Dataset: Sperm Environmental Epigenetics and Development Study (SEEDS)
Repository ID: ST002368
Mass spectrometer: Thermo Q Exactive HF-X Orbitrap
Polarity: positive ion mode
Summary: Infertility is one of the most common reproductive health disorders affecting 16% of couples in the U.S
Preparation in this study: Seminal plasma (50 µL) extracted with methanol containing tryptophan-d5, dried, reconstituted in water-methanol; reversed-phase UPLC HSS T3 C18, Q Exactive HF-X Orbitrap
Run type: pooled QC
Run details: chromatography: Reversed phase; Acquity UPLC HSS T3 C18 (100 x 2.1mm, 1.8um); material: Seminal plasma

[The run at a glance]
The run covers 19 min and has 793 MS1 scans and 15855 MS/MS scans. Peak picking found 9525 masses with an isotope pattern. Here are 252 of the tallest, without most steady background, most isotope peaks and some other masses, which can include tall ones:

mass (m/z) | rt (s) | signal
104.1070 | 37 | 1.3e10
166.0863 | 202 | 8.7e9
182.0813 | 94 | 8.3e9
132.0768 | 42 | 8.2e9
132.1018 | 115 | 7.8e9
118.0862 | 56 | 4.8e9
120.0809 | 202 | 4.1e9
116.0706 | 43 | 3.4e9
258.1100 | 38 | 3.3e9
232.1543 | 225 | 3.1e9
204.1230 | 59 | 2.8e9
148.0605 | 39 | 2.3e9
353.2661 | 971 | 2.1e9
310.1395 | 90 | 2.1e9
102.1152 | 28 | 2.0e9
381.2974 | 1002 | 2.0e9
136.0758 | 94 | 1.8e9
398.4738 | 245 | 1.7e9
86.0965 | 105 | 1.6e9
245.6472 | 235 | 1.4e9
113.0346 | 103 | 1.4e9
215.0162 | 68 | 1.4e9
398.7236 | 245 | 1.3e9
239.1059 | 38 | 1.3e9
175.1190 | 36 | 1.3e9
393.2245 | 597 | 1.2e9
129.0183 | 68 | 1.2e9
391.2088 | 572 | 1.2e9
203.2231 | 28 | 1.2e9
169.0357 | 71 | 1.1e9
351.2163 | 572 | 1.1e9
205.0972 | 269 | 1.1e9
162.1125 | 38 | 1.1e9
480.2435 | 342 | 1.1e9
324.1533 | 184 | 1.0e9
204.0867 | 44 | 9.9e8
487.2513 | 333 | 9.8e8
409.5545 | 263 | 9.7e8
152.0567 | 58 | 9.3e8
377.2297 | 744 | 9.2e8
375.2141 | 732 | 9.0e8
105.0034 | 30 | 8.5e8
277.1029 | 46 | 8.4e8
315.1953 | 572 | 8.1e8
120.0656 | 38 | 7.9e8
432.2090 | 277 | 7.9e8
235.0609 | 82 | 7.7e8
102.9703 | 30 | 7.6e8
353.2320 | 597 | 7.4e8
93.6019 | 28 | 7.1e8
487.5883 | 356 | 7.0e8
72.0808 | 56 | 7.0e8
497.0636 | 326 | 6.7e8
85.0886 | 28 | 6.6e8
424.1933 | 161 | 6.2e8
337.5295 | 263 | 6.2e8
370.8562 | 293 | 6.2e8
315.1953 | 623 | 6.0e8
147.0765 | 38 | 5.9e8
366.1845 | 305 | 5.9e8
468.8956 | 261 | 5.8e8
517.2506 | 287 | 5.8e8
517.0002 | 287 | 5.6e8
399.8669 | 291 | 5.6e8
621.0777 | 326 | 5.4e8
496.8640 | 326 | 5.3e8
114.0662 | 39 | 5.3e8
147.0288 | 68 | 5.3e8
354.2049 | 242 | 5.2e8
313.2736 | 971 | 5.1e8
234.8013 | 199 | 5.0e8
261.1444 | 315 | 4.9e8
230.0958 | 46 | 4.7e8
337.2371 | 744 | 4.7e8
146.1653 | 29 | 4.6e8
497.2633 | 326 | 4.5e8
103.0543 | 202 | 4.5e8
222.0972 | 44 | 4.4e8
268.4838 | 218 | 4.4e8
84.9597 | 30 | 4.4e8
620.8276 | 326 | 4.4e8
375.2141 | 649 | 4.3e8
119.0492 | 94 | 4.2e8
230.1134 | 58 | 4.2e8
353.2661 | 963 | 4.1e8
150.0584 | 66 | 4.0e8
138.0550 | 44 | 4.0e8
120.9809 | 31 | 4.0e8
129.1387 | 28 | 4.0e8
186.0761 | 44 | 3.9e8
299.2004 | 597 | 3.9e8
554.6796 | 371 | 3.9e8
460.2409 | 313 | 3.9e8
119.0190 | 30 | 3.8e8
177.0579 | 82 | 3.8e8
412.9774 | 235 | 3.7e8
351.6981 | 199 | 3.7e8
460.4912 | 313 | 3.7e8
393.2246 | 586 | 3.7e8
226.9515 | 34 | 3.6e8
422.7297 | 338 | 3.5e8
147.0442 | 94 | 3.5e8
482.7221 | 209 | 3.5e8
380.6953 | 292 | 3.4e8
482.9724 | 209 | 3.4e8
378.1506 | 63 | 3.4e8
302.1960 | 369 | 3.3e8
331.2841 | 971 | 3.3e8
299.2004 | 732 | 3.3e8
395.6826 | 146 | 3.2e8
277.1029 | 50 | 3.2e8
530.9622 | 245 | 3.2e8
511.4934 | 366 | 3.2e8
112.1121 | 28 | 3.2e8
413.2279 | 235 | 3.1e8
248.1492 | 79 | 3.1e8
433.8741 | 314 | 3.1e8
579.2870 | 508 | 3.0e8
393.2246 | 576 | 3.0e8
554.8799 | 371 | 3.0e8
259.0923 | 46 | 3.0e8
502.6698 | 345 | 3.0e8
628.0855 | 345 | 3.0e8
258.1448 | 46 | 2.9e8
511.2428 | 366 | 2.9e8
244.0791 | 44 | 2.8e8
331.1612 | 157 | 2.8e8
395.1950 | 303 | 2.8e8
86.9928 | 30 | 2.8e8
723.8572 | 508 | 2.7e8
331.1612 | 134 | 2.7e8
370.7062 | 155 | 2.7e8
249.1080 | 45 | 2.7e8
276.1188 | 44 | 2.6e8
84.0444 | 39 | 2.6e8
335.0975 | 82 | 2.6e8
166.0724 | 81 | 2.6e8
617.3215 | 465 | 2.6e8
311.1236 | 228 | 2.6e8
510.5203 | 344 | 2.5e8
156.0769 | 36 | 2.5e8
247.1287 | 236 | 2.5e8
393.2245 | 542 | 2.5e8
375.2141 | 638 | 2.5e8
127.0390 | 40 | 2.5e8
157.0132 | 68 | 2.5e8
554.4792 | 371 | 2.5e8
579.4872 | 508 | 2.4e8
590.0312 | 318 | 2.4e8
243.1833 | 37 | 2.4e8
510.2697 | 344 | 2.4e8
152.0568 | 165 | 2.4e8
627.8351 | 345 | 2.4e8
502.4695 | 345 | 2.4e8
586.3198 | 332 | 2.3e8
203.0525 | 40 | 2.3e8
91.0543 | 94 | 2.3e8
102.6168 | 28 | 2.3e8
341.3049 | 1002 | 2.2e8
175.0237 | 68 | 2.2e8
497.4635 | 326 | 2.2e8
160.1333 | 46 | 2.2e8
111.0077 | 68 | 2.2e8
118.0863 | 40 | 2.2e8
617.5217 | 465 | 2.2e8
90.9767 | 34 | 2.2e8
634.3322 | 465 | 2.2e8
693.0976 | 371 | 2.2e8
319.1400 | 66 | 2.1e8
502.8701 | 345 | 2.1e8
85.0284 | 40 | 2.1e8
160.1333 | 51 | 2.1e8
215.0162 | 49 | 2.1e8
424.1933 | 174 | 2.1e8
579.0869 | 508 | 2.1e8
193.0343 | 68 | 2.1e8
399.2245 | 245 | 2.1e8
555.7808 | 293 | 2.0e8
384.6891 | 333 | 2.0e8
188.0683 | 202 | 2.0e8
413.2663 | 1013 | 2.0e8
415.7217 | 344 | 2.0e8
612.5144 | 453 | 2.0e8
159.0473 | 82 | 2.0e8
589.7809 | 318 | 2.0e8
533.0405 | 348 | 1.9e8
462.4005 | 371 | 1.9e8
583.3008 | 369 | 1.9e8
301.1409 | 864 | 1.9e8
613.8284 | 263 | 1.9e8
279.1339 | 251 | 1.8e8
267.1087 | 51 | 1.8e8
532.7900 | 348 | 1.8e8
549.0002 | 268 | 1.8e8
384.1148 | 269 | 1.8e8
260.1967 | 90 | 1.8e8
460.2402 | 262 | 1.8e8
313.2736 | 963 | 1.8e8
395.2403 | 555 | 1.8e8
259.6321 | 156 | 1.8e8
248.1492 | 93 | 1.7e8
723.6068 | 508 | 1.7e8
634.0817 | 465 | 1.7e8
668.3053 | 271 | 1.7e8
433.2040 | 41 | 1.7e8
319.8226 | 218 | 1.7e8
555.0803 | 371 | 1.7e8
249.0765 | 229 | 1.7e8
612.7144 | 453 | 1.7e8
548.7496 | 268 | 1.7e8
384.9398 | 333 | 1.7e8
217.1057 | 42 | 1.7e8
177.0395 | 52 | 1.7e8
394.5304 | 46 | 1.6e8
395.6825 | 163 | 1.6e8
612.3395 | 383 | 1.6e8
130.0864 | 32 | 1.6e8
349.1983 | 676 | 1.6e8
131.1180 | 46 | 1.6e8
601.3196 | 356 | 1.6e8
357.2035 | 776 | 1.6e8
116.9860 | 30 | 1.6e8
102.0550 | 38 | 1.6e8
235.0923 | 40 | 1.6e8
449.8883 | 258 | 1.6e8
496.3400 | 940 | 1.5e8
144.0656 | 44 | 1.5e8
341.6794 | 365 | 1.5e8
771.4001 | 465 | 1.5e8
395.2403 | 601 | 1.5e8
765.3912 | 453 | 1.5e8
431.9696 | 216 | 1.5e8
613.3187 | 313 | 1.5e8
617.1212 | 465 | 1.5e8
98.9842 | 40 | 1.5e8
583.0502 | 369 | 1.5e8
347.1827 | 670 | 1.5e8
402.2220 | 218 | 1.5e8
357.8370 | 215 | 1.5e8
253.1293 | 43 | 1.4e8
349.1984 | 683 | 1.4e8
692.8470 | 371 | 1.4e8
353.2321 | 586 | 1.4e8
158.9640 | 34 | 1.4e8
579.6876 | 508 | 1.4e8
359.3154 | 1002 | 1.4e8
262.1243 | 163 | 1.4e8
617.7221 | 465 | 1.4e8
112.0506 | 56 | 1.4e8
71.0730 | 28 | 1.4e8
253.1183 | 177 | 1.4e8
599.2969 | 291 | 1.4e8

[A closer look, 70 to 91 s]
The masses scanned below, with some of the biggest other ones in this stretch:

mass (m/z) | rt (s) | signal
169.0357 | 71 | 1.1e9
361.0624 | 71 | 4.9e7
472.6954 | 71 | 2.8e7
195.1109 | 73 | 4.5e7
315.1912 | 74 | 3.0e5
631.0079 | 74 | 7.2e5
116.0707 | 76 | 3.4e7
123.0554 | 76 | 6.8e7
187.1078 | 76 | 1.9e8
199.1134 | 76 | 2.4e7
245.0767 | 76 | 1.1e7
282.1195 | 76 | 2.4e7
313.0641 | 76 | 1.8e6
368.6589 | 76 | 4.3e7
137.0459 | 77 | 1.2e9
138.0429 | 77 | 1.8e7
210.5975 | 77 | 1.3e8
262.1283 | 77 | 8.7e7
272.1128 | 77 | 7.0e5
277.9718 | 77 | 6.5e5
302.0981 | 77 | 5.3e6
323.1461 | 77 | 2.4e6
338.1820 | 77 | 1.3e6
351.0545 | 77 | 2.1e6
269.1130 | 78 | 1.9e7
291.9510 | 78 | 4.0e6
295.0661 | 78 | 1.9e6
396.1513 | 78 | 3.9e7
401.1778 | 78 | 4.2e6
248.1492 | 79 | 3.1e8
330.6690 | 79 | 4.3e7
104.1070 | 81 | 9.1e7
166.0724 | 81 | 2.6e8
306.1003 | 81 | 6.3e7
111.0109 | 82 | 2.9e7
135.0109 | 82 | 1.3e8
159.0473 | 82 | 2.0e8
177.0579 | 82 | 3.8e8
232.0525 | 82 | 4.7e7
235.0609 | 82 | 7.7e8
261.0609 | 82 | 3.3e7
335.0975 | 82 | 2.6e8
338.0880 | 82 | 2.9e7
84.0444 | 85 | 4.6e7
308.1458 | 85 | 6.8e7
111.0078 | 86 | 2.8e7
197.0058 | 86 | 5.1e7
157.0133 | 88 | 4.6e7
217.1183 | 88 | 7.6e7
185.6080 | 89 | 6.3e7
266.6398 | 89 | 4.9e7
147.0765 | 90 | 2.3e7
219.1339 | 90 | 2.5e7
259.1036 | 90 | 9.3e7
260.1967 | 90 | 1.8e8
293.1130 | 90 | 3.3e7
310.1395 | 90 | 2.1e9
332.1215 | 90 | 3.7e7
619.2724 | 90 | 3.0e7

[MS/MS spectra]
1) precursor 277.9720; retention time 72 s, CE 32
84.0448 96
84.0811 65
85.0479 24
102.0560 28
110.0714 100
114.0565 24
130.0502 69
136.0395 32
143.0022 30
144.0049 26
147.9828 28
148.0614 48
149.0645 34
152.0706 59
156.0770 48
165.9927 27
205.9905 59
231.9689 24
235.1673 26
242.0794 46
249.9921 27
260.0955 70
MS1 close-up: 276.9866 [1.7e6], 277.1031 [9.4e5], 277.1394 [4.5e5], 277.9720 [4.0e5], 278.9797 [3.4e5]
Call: Likely inorganic or metal-containing ion. This scan alone may not settle the call. The spectrum may be mixed.

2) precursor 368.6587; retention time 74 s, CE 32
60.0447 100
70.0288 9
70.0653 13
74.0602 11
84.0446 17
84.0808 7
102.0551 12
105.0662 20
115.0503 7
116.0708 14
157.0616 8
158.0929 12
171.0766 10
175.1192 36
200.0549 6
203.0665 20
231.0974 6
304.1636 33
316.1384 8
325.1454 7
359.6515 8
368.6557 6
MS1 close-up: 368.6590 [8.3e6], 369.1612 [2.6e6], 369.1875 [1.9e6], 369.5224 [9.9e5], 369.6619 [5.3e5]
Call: Likely multiply charged ion. This ion alone may not settle the call.

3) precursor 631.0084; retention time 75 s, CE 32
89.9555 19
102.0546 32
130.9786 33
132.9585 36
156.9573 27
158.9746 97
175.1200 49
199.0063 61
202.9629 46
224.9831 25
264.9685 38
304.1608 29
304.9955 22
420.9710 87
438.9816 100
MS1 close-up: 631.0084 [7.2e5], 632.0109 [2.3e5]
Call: Likely inorganic or metal-containing ion.

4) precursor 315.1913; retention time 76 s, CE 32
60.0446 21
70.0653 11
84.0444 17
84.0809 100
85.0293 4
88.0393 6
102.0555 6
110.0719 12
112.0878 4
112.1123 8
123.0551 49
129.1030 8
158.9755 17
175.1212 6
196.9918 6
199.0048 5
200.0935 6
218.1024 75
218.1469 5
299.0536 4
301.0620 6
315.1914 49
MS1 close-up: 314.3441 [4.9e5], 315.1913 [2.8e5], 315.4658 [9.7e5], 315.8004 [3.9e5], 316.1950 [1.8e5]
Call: Low-mass fragments fit 123.0551 C6H7N2O+, 112.1123 C7H14N+, 102.0555 C4H8NO2+, 88.0393 C3H6NO2+, 84.0809 C5H10N+, 84.0444 C4H6NO+, 70.0653 C4H8N+, 60.0446 C2H6NO+. No confident formula. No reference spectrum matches. The spectrum may be mixed.

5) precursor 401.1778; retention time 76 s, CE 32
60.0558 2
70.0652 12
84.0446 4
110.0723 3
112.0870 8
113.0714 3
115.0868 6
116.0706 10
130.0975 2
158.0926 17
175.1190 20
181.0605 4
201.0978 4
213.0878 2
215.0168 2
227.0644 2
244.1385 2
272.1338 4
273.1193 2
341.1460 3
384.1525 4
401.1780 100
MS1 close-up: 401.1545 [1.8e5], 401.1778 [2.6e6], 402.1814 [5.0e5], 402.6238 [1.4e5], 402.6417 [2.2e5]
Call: Tentatively NC(N)=NCCCC(NC(=O)C(CC(=O)O)NC(=O)C1CCC(=O)N1)C(=O)O or a related isomer (C15H24N6O7, [M+H]+).
Fragment ions: 70.0652 C4H8N+; 84.0446 C4H6NO+; 112.0870 C5H10N3+; 113.0714 C5H9N2O+; 115.0868 C5H11N2O+; 116.0706 C5H10NO2+; 130.0975 C5H12N3O+; 158.0926 C6H12N3O2+; 175.1190 C6H15N4O2+; 181.0605 C8H9N2O3+; 201.0978 C7H13N4O3+; 227.0644 C7H9N5O4+•; 273.1193 C10H17N4O5+ (loss of C5H8N2O2); 341.1460 C14H21N4O6+ (loss of CH4N2O); 384.1525 C15H22N5O7+ (loss of NH3); 401.1780 C15H25N6O7+ precursor
Candidates for C15H24N6O7 [M+H]+, with the chance of each: NC(N)=NCCCC(NC(=O)C(CC(=O)O)NC(=O)C1CCC(=O)N1)C(=O)O: 0.28; NC(N)=NCCCC(NC(=O)CC(NC(=O)C1CCC(=O)N1)C(=O)O)C(=O)O (in silico): 0.05; something else: 0.67

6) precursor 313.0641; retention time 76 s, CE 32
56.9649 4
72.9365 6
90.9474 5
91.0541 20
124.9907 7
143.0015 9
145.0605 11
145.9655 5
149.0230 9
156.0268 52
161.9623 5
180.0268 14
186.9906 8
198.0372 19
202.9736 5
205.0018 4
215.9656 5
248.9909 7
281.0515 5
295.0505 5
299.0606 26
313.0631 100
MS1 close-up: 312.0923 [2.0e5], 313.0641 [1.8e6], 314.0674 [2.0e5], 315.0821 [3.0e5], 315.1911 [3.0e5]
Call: Low-mass fragments fit 149.0230 C8H5O3+, 145.0605 C5H9N2O3+, 91.0541 C7H7+. No confident formula. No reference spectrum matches.

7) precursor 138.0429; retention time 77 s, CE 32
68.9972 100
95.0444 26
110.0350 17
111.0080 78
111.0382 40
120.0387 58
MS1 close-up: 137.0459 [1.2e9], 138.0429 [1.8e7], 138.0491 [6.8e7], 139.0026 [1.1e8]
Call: Low-mass fragments fit 110.0350 C4H4N3O+. No confident formula. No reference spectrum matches. The spectrum may be mixed.

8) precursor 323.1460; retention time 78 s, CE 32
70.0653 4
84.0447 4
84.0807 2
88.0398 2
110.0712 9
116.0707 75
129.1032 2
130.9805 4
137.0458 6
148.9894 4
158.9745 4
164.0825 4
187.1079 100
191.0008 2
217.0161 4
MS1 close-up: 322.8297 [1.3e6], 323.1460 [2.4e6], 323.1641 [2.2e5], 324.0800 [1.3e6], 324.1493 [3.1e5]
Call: Ion formula probably C13H19N6O4+. This ion alone may not settle the call.
Fragment ions: 84.0447 C4H6NO+; 110.0712 C5H8N3+; 116.0707 C5H10NO2+; 137.0458 C5H5N4O+ (loss of C8H14N2O3); 187.1079 C8H15N2O3+ (loss of C5H4N4O)

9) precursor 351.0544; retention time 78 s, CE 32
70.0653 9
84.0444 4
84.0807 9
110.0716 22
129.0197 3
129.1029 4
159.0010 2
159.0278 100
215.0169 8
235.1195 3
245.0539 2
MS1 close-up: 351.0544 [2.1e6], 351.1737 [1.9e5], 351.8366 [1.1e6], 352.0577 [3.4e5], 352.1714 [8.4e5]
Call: Best formula C11H12N4O8 as [M+Na]+; not identified further.
Fragment ions: 70.0653 C4H8N+; 84.0807 C5H10N+; 110.0716 C5H8N3+; 159.0278 C5H4N4NaO+ (loss of C6H8O7)

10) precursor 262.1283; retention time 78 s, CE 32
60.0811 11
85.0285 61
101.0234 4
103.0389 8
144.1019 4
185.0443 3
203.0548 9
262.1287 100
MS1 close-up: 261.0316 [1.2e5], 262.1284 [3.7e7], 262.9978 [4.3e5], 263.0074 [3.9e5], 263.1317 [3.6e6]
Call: Lipid CAR 4:1;O2 (C11H19NO6, [M+H]+), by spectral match.
Fragment ions: 60.0811 C3H10N+; 85.0285 C4H5O2+ (loss of C7H15NO4); 101.0234 C4H5O3+ (loss of C7H15NO3); 103.0389 C4H7O3+ (loss of C7H13NO3); 144.1019 C7H14NO2+ (loss of C4H6O4); 185.0443 C8H9O5+; 203.0548 C8H11O6+ (loss of C3H9N); 262.1287 C11H20NO6+ precursor

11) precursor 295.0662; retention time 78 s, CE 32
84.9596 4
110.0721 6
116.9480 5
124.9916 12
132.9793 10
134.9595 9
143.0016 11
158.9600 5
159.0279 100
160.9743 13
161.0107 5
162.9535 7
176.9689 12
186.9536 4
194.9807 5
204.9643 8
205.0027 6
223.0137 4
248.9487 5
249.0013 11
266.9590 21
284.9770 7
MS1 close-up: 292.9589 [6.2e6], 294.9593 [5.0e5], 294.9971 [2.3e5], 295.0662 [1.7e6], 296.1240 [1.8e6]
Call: Ion formula probably C10H8N8NaO2+. This scan alone may not settle the call.
Fragment ions: 159.0279 C5H4N4NaO+ (loss of C5H4N4O)

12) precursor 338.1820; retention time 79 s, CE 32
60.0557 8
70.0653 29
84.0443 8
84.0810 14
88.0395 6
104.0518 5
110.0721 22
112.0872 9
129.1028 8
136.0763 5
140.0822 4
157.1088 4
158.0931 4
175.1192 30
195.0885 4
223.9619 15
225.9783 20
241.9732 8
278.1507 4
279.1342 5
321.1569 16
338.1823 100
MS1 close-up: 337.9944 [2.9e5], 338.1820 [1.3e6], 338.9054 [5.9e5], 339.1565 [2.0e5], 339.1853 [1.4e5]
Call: Tentatively Arginyltyrosine, N=C(N)NCCCC(N)C(=O)NC(Cc1ccc(O)cc1)C(=O)O or a related isomer (C15H23N5O4, [M+H]+). Class: Carboxylic acids and derivatives.
Fragment ions: 70.0653 C4H8N+; 84.0443 C4H6NO+; 84.0810 C5H10N+; 88.0395 C3H6NO2+; 110.0721 C5H8N3+; 112.0872 C5H10N3+; 129.1028 C6H13N2O+; 136.0763 C8H10NO+; 140.0822 C6H10N3O+ (loss of C9H14N2O3); 157.1088 C6H13N4O+ (loss of C9H11NO3); 158.0931 C6H12N3O2+ (loss of C9H12N2O2); 175.1192 C6H15N4O2+ (loss of C9H9NO2); 195.0885 C8H11N4O2+ (loss of C7H13NO2); 278.1507 C14H20N3O3+ (loss of CH4N2O); 279.1342 C14H19N2O4+ (loss of CH5N3); 321.1569 C15H21N4O4+ (loss of NH3); 338.1823 C15H24N5O4+ precursor
Candidates for C15H23N5O4 [M+H]+, with the chance of each: Arginyltyrosine, N=C(N)NCCCC(N)C(=O)NC(Cc1ccc(O)cc1)C(=O)O: 0.32; Kyotorphin, N=C(N)NCCCC(NC(=O)C(N)Cc1ccc(O)cc1)C(=O)O: 0.11; something else: 0.57

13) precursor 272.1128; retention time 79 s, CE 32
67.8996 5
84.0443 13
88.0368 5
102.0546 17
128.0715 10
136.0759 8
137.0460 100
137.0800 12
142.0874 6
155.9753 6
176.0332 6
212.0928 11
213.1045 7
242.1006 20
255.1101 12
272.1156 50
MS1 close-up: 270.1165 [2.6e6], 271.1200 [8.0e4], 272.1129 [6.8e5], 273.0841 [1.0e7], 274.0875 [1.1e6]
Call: Losses from the precursor: C2H4O2 to 212.0928. Low-mass fragments fit 137.0460 C5H5N4O+, 136.0759 C8H10NO+, 102.0546 C4H8NO2+, 84.0443 C4H6NO+. No confident formula. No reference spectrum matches.

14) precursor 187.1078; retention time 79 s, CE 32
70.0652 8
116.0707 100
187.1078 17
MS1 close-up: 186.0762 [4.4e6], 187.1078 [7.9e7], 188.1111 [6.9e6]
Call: [M+H]+ of C8H14N2O3; probably Alanyl-proline, CC(N)C(=O)N1CCCC1C(=O)O or a near isomer. Class: Carboxylic acids and derivatives.
Fragment ions: 70.0652 C4H8N+ (loss of C4H7NO3); 116.0707 C5H10NO2+ (loss of C3H5NO); 187.1078 C8H15N2O3+ precursor

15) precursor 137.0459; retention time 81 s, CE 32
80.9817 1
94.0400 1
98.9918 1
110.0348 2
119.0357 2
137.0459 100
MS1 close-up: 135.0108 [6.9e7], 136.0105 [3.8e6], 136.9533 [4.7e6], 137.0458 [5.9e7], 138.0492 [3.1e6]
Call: Ion formula C5H5N4O+; adduct and structure open.
Fragment ions: 94.0400 C4H4N3+ (loss of HNCO); 110.0348 C4H4N3O+ (loss of HCN); 119.0357 C5H3N4+ (loss of H2O); 137.0459 C5H5N4O+ precursor

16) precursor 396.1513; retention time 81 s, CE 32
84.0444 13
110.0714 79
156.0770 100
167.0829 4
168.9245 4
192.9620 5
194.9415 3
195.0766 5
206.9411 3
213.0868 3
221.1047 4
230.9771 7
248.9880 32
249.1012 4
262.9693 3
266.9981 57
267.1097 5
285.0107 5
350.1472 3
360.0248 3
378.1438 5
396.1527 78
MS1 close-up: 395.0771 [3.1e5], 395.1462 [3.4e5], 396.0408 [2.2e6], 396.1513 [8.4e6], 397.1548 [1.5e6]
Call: Likely formula C16H21N5O7 ([M+H]+, ion C16H22N5O7+).
Fragment ions: 84.0444 C4H6NO+; 110.0714 C5H8N3+; 156.0770 C6H10N3O2+; 195.0766 C9H11N2O3+; 267.1097 C11H15N4O4+ (loss of C5H7NO3); 396.1527 C16H22N5O7+ precursor
Candidates, with the chance of each: NC(CCC(=O)O)C(=O)NC(CCC(=O)O)C(=O)NC(Cc1cnc[nH]1)C(=O)O as [M+H-H2O]+: 0.10; O=C(O)CCC(NC(=O)C1CCC(=O)N1)C(=O)NC(Cc1cnc[nH]1)C(=O)O as [M+H]+ (in silico): 0.10; something else: 0.80

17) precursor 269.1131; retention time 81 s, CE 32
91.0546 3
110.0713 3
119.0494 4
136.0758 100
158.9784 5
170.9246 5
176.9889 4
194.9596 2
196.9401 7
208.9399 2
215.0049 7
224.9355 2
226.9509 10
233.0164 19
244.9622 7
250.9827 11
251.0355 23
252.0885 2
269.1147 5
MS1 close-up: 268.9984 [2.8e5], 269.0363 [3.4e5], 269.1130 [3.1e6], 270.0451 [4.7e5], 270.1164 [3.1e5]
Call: Likely formula C12H16N2O5 ([M+H]+, ion C12H17N2O5+). Class: Carboxylic acids and derivatives.
Fragment ions: 119.0494 C8H7O+ (loss of C4H10N2O4); 136.0758 C8H10NO+ (loss of C4H7NO4); 269.1147 C12H17N2O5+ precursor
Candidates for C12H16N2O5 [M+H]+, with the chance of each: Tyrosyl-Serine, NC(Cc1ccc(O)cc1)C(=O)NC(CO)C(=O)O: 0.45; something else: 0.55

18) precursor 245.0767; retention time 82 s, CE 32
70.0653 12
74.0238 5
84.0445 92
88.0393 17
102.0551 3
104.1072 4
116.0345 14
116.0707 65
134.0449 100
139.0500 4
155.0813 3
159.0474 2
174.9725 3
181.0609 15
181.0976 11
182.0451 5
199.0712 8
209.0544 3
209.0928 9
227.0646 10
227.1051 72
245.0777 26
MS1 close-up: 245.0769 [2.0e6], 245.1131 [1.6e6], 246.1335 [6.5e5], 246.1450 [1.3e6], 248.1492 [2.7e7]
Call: Likely formula C9H12N2O6 ([M+H]+, ion C9H13N2O6+).
Fragment ions: 70.0653 C4H8N+ (loss of C5H5NO6); 74.0238 C2H4NO2+ (loss of C7H9NO4); 84.0445 C4H6NO+ (loss of C5H7NO5); 88.0393 C3H6NO2+ (loss of C6H7NO4); 116.0345 C4H6NO3+ (loss of C5H7NO3); 116.0707 C5H10NO2+ (loss of C4H3NO4); 134.0449 C4H8NO4+ (loss of C5H5NO2); 139.0500 C6H7N2O2+ (loss of C3H6O4); 181.0609 C8H9N2O3+ (loss of CH2O2 + H2O); 182.0451 C8H8NO4+ (loss of CH5NO2); 199.0712 C8H11N2O4+ (loss of CH2O2); 245.0777 C9H13N2O6+ precursor
Candidates, with the chance of each: NC(CCC(=O)O)C(=O)NC(CC(=O)O)C(=O)O as [M+H-H2O]+: 0.18; PyroGlu-Asp, O=C(O)CC(NC(=O)C1CCC(=O)N1)C(=O)O as [M+H]+: 0.13; something else: 0.69

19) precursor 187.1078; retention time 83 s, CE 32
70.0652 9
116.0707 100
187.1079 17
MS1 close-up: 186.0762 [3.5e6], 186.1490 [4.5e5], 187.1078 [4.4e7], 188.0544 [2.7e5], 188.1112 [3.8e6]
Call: Tentatively Alanyl-proline, CC(N)C(=O)N1CCCC1C(=O)O or a related isomer (C8H14N2O3, [M+H]+). Class: Carboxylic acids and derivatives.
Fragment ions: 70.0652 C4H8N+ (loss of C4H7NO3); 116.0707 C5H10NO2+ (loss of C3H5NO); 187.1079 C8H15N2O3+ precursor

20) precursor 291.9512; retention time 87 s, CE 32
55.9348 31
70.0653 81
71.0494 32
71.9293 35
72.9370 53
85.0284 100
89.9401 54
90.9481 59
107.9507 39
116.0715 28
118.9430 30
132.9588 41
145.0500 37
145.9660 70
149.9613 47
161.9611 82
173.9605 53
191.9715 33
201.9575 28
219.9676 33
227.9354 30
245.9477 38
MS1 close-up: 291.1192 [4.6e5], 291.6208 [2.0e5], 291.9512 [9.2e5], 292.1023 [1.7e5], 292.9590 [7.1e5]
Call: Likely inorganic or metal-containing ion.

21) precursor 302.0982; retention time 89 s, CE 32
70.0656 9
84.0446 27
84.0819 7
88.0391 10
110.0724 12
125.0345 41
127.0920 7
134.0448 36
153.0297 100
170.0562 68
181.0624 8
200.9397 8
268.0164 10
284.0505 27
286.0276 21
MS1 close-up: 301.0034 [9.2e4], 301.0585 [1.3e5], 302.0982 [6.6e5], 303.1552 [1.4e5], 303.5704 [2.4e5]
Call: Ion formula probably C11H16N3O7+.
Fragment ions: 70.0656 C4H8N+; 84.0446 C4H6NO+; 88.0391 C3H6NO2+; 125.0345 C5H5N2O2+ (loss of C6H11NO5); 134.0448 C4H8NO4+ (loss of C7H8N2O3); 153.0297 C6H5N2O3+ (loss of C5H11NO4); 170.0562 C6H8N3O3+ (loss of C5H8O4)
Candidates for C11H15N3O7 [M+H]+, with the chance of each: 5-Carbamoylmethyl uridine, NC(=O)Cc1cn(C2OC(CO)C(O)C2O)c(=O)[nH]c1=O: 0.43; something else: 0.57

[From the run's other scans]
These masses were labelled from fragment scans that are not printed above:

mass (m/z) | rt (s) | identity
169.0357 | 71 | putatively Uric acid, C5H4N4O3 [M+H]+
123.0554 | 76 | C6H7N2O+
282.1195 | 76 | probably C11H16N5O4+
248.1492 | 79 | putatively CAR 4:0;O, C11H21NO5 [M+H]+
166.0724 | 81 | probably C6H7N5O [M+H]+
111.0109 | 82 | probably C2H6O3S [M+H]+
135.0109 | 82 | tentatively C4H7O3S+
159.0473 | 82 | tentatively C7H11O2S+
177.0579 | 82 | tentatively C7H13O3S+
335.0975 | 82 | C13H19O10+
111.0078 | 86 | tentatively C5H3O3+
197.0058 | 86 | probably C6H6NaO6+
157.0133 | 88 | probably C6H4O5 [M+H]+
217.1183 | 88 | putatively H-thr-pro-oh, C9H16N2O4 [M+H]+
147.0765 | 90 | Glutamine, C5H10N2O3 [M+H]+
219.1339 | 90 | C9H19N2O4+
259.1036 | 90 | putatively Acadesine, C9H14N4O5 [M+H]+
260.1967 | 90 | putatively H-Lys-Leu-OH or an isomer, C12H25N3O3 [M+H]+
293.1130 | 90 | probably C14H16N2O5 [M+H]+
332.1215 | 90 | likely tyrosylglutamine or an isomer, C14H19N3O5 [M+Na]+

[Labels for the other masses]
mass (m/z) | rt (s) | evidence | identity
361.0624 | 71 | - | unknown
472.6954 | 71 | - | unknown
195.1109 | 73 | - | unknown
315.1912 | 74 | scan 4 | unknown
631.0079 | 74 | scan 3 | probably an inorganic or metal-containing ion
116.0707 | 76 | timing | probably an in-source fragment of the molecule that gives 187.1078 (likely Alanyl-proline or an isomer)
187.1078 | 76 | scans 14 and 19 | likely Alanyl-proline or an isomer, C8H14N2O3 [M+H]+
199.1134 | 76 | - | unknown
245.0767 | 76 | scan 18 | probably C9H12N2O6 [M+H]+
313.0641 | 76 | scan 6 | unknown
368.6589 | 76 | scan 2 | probably a multiply charged ion
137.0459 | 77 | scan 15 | C5H5N4O+
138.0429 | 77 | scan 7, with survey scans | probably an isotope peak of 137.0459
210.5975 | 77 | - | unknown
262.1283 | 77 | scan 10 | putatively CAR 4:1;O2, C11H19NO6 [M+H]+
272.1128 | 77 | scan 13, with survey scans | probably an isotope peak of 269.1130
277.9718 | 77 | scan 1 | probably an inorganic or metal-containing ion
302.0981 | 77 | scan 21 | tentatively C11H16N3O7+
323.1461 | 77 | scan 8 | tentatively C13H19N6O4+
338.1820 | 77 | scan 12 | tentatively Arginyltyrosine or an isomer, C15H23N5O4 [M+H]+
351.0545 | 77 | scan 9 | probably C11H12N4O8 [M+Na]+
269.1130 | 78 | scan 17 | probably C12H16N2O5 [M+H]+
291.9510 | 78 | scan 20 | probably an inorganic or metal-containing ion
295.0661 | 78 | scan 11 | tentatively C10H8N8NaO2+
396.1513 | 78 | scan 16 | probably C16H21N5O7 [M+H]+
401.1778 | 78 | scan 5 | tentatively NC(N)=NCCCC(NC(=O)C(CC(=O)O)NC(=O)C1CCC(=O)N1)C(=O)O or an isomer, C15H24N6O7 [M+H]+
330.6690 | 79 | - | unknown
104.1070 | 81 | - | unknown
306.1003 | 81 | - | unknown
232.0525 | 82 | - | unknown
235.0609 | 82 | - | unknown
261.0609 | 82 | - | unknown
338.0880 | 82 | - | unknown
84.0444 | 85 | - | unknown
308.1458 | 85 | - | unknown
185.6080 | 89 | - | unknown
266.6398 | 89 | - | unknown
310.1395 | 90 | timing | probably [M+H]+ of the molecule that gives 332.1215 (likely tyrosylglutamine or an isomer)
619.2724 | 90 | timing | probably [2M+H]+ of the molecule that gives 332.1215 (likely tyrosylglutamine or an isomer)

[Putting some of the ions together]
- At 76 s, 2 masses probably come from one molecule, likely Alanyl-proline or an isomer (C8H14N2O3): 187.1078 [M+H]+ and 116.0707 fragment.
- At 90 s, 3 masses probably come from one molecule, likely tyrosylglutamine or an isomer (C14H19N3O5): 332.1215 [M+Na]+, 310.1395 [M+H]+ and 619.2724 [2M+H]+.